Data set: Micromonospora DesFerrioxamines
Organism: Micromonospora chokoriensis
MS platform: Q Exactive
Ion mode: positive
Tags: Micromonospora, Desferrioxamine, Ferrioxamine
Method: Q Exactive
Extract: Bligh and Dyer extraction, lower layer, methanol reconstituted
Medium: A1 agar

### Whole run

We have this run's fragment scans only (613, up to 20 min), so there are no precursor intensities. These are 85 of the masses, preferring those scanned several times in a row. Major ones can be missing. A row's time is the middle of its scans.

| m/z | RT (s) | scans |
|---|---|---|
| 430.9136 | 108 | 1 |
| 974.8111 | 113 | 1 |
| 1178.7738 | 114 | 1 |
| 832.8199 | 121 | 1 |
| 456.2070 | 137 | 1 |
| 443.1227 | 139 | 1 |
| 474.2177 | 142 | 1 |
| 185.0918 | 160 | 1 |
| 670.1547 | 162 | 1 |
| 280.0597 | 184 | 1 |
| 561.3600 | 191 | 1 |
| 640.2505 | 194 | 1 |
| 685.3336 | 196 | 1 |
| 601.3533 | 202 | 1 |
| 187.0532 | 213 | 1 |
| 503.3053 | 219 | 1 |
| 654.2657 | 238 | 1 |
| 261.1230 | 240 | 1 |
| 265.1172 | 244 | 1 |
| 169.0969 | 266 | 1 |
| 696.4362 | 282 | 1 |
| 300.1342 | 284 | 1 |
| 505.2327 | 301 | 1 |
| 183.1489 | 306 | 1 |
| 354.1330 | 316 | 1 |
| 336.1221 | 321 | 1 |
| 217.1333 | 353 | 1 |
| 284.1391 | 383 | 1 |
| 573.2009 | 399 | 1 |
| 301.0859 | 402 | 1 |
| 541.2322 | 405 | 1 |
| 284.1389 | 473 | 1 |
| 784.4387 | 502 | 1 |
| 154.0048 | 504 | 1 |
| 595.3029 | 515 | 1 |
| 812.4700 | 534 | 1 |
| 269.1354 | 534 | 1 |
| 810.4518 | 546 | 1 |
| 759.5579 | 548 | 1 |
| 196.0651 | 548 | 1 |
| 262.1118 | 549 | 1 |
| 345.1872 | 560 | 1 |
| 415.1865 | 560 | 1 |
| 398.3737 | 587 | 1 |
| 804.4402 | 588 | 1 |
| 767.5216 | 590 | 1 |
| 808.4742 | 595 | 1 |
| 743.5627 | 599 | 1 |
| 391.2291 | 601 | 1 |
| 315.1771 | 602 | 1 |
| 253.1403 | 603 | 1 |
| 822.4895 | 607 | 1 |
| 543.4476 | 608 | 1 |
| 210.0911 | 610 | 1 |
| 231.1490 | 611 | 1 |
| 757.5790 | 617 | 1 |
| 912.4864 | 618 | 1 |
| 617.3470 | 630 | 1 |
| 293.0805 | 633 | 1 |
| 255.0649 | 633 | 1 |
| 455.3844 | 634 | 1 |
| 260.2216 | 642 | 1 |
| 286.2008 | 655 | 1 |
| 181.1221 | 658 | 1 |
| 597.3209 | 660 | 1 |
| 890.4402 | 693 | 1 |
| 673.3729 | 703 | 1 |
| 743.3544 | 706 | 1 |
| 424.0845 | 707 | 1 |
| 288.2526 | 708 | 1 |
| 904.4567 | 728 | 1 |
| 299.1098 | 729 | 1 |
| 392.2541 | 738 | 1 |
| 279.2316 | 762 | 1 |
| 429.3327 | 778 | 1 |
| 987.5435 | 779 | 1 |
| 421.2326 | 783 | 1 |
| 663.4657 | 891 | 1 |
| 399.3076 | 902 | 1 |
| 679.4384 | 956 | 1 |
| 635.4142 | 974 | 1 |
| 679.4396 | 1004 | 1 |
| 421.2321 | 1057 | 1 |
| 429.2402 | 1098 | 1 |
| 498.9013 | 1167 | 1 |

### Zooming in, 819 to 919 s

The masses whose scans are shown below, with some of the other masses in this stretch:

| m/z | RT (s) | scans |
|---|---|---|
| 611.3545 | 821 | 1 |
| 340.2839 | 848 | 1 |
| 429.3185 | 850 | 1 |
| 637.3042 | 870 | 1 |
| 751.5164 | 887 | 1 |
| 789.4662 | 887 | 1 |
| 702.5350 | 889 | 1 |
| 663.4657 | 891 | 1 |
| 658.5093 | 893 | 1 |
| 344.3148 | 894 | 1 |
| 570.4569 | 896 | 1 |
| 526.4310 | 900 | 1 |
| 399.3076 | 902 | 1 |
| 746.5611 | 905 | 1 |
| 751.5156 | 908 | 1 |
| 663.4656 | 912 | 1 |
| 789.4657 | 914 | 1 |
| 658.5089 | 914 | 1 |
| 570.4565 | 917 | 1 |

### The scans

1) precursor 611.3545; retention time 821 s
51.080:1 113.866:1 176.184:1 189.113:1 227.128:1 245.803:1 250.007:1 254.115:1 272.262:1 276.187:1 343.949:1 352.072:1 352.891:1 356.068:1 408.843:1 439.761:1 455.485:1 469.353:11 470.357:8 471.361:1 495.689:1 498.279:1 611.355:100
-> Best ion formula, uncertain: C31H56KO9+. Another ion of the same compound would help confirm this.
Assigned peaks:
189.113 = C9H17O4+
227.128 = C12H19O4+
469.353 = C27H49O6+
611.355 = precursor

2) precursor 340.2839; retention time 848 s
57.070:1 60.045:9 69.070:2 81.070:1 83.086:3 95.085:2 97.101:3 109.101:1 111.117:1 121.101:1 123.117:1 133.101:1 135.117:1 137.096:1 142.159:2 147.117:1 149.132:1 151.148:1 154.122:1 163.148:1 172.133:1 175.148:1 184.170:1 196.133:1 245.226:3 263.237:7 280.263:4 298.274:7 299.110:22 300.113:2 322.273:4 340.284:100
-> Best ion formula, uncertain: C20H38NO3+.
Assigned peaks:
60.045 = C2H6NO+
69.070 = C5H9+
81.070 = C6H9+
83.086 = C6H11+
95.085 = C7H11+
97.101 = C7H13+
109.101 = C8H13+
111.117 = C8H15+
137.096 = C9H13O+
142.159 = C9H20N+
147.117 = C11H15+
154.122 = C9H16NO+
172.133 = C9H18NO2+
184.170 = C11H22NO+
245.226 = C18H29+
263.237 = C18H31O+ loss of C2H7NO2
280.263 = C18H34NO+ loss of C2H4O2
298.274 = C18H36NO2+ loss of C2H2O
322.273 = C20H36NO2+ loss of H2O
340.284 = precursor

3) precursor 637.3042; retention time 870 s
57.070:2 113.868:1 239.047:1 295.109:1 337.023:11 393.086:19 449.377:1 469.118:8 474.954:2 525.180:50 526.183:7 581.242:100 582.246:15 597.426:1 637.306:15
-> Best ion formula, uncertain: C33H51O8P2+.
Assigned peaks:
337.023 = C11H15O8P2+
393.086 = C15H23O8P2+
469.118 = C21H27O8P2+
525.180 = C25H35O8P2+
581.242 = C29H43O8P2+ loss of C4H8
637.306 = precursor
Structure candidates for C33H50O8P2 [M+H]+, most likely first:
CC(C)(C)c1ccc(OP2(=O)OCC3(CO2)COP(=O)(Oc2ccc(C(C)(C)C)cc2C(C)(C)C)OC3)c(C(C)(C)C)c1: 47%
other: 53%

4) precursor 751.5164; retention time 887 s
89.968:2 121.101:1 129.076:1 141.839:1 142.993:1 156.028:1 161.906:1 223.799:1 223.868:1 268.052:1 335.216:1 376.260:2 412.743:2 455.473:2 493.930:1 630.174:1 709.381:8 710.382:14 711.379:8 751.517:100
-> Best ion formula, uncertain: C37H76NaO13+. Another ion of the same compound would help confirm this.

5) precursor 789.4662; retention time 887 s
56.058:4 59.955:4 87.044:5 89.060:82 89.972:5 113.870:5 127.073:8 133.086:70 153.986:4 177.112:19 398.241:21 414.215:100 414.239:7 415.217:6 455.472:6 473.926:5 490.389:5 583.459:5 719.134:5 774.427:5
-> By mass alone: 133.086 C6H13O3+, 89.060 C4H9O2+, 87.044 C4H7O2+. Possible markers: 133.086 (polyethylene glycol unit), 89.060 (polyethylene glycol unit).

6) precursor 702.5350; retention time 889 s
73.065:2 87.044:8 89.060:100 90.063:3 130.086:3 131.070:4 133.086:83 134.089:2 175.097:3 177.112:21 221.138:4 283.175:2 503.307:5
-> Best ion formula, uncertain: C35H76NO12+.
Assigned peaks:
87.044 = C4H7O2+
89.060 = C4H9O2+
133.086 = C6H13O3+
177.112 = C8H17O4+
503.307 = C22H47O12+
Structure candidates for C35H72O12 [M+NH4]+, most likely first:
CCCCCCCCCCCCCOCCOCCOCCOCCOCCOCCOCCOCCOCCOCCOCCO: 41%
other: 59%

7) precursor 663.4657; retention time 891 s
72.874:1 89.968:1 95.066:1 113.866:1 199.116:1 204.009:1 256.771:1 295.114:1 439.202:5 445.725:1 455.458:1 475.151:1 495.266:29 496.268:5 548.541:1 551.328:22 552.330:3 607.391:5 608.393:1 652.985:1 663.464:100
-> Best ion formula, uncertain: C33H68NaO11+. Another ion of the same compound would help confirm this.

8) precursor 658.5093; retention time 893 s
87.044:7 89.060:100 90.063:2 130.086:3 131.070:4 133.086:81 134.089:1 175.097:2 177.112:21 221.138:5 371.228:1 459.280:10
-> Likely formula C33H68O11 ([M+NH4]+, ion C33H72NO11+).
Assigned peaks:
87.044 = C4H7O2+
89.060 = C4H9O2+
133.086 = C6H13O3+
177.112 = C8H17O4+
221.138 = C10H21O5+
459.280 = C20H43O11+
Structure candidates for C33H68O11 [M+NH4]+, most likely first:
C13-Alcohol-10-ethoxylate, CCCCCCCCCCCCCOCCOCCOCCOCCOCCOCCOCCOCCOCCOCCO: 23%
CCCCCCCCCCCC(C)OCCOCCOCCOCCOCCOCCOCCOCCOCCOCCO: 20%
CC(C)CCCCCCCCCCOCCOCCOCCOCCOCCOCCOCCOCCOCCOCCO: 5%
other: 52%

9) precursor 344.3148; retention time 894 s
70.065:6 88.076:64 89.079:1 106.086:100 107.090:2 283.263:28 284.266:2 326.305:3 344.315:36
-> Likely N,N-bis(2-hydroxyethyl)hexadecanamide, CCCCCCCCCCCCCCCC(=O)N(CCO)CCO or a close isomer (C20H41NO3, [M+H]+). Likely class: Fatty Acyls.
Assigned peaks:
70.065 = C4H8N+
88.076 = C4H10NO+
106.086 = C4H12NO2+
283.263 = C18H35O2+ loss of C2H7NO
344.315 = precursor

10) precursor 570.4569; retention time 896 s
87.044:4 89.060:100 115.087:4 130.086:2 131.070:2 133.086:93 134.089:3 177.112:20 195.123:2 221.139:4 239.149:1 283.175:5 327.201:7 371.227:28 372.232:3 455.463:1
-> Likely formula C29H60O9 ([M+NH4]+, ion C29H64NO9+).
Assigned peaks:
87.044 = C4H7O2+
89.060 = C4H9O2+
133.086 = C6H13O3+
177.112 = C8H17O4+
283.175 = C12H27O7+
327.201 = C14H31O8+
371.227 = C16H35O9+
Structure candidates for C29H60O9 [M+NH4]+, most likely first:
CCCCCCCCCCCC(C)OCCOCCOCCOCCOCCOCCOCCOCCO: 26%
CCCCCCCCCCCCCOCCOCCOCCOCCOCCOCCOCCOCCO: 14%
CCCCCCCCCCC(CC)OCCOCCOCCOCCOCCOCCOCCOCCO (in silico): 4%
CCCCCCC(CCCCCC)OCCOCCOCCOCCOCCOCCOCCOCCO (in silico): 3%
other: 53%

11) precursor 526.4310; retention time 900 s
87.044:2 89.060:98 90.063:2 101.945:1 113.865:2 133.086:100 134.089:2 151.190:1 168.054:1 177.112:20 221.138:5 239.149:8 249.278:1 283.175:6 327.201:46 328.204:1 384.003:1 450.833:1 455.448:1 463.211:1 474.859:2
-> Likely formula C27H56O8 ([M+NH4]+, ion C27H60NO8+).
Assigned peaks:
239.149 = C10H23O6+
283.175 = C12H27O7+
327.201 = C14H31O8+
Structure candidates for C27H56O8 [M+NH4]+, most likely first:
CCCCCCCCCCCCCOCCOCCOCCOCCOCCOCCOCCO: 19%
CCCCCCCCCCCC(C)OCCOCCOCCOCCOCCOCCOCCO (in silico): 10%
other: 71%

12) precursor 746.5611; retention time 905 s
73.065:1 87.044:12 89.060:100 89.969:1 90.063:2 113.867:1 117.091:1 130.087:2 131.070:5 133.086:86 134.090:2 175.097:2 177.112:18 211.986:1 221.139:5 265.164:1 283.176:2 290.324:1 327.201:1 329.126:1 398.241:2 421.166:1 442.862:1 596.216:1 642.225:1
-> Likely formula C37H76O13 ([M+NH4]+, ion C37H80NO13+).
Assigned peaks:
87.044 = C4H7O2+
89.060 = C4H9O2+
131.070 = C6H11O3+
133.086 = C6H13O3+
177.112 = C8H17O4+
221.139 = C10H21O5+
Structure candidates for C37H76O13 [M+NH4]+, most likely first:
CCCCCCCCCCCCCOCCOCCOCCOCCOCCOCCOCCOCCOCCOCCOCCOCCO: 46%
CC(C)CCCCCCCCCCOCCOCCOCCOCCOCCOCCOCCOCCOCCOCCOCCOCCO: 4%
other: 50%

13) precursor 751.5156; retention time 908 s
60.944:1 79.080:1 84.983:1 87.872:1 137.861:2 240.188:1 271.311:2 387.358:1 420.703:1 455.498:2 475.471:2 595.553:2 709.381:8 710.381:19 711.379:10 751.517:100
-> Appears at about the same time as scan 12, and the two masses fit one molecule, C37H76O13, as [M+NH4]+ there and [M+Na]+ here. So this ion is probably C37H76NaO13+.

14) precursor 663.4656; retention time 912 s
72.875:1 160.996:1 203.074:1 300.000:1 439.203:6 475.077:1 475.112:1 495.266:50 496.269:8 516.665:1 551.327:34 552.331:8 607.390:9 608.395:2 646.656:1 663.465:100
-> Best ion formula, uncertain: C33H68NaO11+. Another ion of the same compound would help confirm this.

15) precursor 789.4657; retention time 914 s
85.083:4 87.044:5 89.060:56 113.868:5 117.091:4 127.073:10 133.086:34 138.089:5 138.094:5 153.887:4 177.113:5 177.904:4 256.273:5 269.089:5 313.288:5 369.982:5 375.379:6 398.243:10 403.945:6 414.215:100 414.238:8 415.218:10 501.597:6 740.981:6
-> By mass alone: 133.086 C6H13O3+, 89.060 C4H9O2+. Possible markers: 133.086 (polyethylene glycol unit), 89.060 (polyethylene glycol unit).

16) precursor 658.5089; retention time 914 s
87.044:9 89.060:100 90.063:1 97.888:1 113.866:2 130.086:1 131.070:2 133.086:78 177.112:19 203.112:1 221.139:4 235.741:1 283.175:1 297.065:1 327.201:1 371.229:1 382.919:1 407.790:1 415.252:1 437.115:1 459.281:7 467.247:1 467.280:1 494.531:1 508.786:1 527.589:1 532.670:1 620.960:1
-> Likely formula C33H68O11 ([M+NH4]+, ion C33H72NO11+).
Assigned peaks:
87.044 = C4H7O2+
89.060 = C4H9O2+
133.086 = C6H13O3+
177.112 = C8H17O4+
221.139 = C10H21O5+
459.281 = C20H43O11+
Structure candidates for C33H68O11 [M+NH4]+, most likely first:
C13-Alcohol-10-ethoxylate, CCCCCCCCCCCCCOCCOCCOCCOCCOCCOCCOCCOCCOCCOCCO: 23%
CCCCCCCCCCCC(C)OCCOCCOCCOCCOCCOCCOCCOCCOCCOCCO: 20%
CC(C)CCCCCCCCCCOCCOCCOCCOCCOCCOCCOCCOCCOCCOCCO: 5%
other: 52%

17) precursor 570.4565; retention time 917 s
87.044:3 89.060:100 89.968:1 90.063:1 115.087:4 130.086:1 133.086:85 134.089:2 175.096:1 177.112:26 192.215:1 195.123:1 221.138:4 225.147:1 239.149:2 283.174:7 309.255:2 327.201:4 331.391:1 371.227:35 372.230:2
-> Likely formula C29H60O9 ([M+NH4]+, ion C29H64NO9+).
Assigned peaks:
89.060 = C4H9O2+
133.086 = C6H13O3+
177.112 = C8H17O4+
221.138 = C10H21O5+
283.174 = C12H27O7+
327.201 = C14H31O8+
371.227 = C16H35O9+
Structure candidates for C29H60O9 [M+NH4]+, most likely first:
CCCCCCCCCCCC(C)OCCOCCOCCOCCOCCOCCOCCOCCO: 26%
CCCCCCCCCCCCCOCCOCCOCCOCCOCCOCCOCCOCCO: 14%
CCCCCCCCCCC(CC)OCCOCCOCCOCCOCCOCCOCCOCCO (in silico): 4%
CCCCCCC(CCCCCC)OCCOCCOCCOCCOCCOCCOCCOCCO (in silico): 3%
other: 53%

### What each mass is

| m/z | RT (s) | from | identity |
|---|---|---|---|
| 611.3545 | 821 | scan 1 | tentatively C31H56KO9+ |
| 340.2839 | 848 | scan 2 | tentatively C20H38NO3+ |
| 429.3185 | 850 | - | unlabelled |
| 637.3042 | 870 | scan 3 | tentatively C33H51O8P2+ |
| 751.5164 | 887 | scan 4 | tentatively C37H76NaO13+ |
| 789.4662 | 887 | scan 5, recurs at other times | unlabelled (perhaps background, or a peak's tail) |
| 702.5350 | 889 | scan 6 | tentatively C35H76NO12+ |
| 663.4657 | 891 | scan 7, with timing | probably [M+Na]+ of the molecule that gives 658.5093 (C33H68O11) |
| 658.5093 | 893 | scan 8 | probably C33H68O11 [M+NH4]+ |
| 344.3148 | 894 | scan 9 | likely N,N-bis(2-hydroxyethyl)hexadecanamide or an isomer, C20H41NO3 [M+H]+, usually a lab contaminant |
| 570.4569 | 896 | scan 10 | probably C29H60O9 [M+NH4]+ |
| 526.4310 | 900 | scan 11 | probably C27H56O8 [M+NH4]+ |
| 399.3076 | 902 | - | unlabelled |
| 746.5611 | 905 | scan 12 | probably C37H76O13 [M+NH4]+ |
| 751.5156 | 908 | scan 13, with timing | probably [M+Na]+ of the molecule that gives 746.5611 (C37H76O13) |
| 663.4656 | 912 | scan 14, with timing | probably [M+Na]+ of the molecule that gives 658.5089 (C33H68O11) |
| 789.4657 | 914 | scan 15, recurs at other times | unlabelled (perhaps background, or a peak's tail) |
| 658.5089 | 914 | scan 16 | probably C33H68O11 [M+NH4]+ |
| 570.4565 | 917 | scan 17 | probably C29H60O9 [M+NH4]+ |

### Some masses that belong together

- At 893 s, 2 masses probably come from one molecule, C33H68O11: 658.5093 [M+NH4]+ and 663.4657 [M+Na]+.
- At 905 s, 2 masses probably come from one molecule, C37H76O13: 746.5611 [M+NH4]+ and 751.5156 [M+Na]+.
- At 914 s, 2 masses probably come from one molecule, C33H68O11: 658.5089 [M+NH4]+ and 663.4656 [M+Na]+.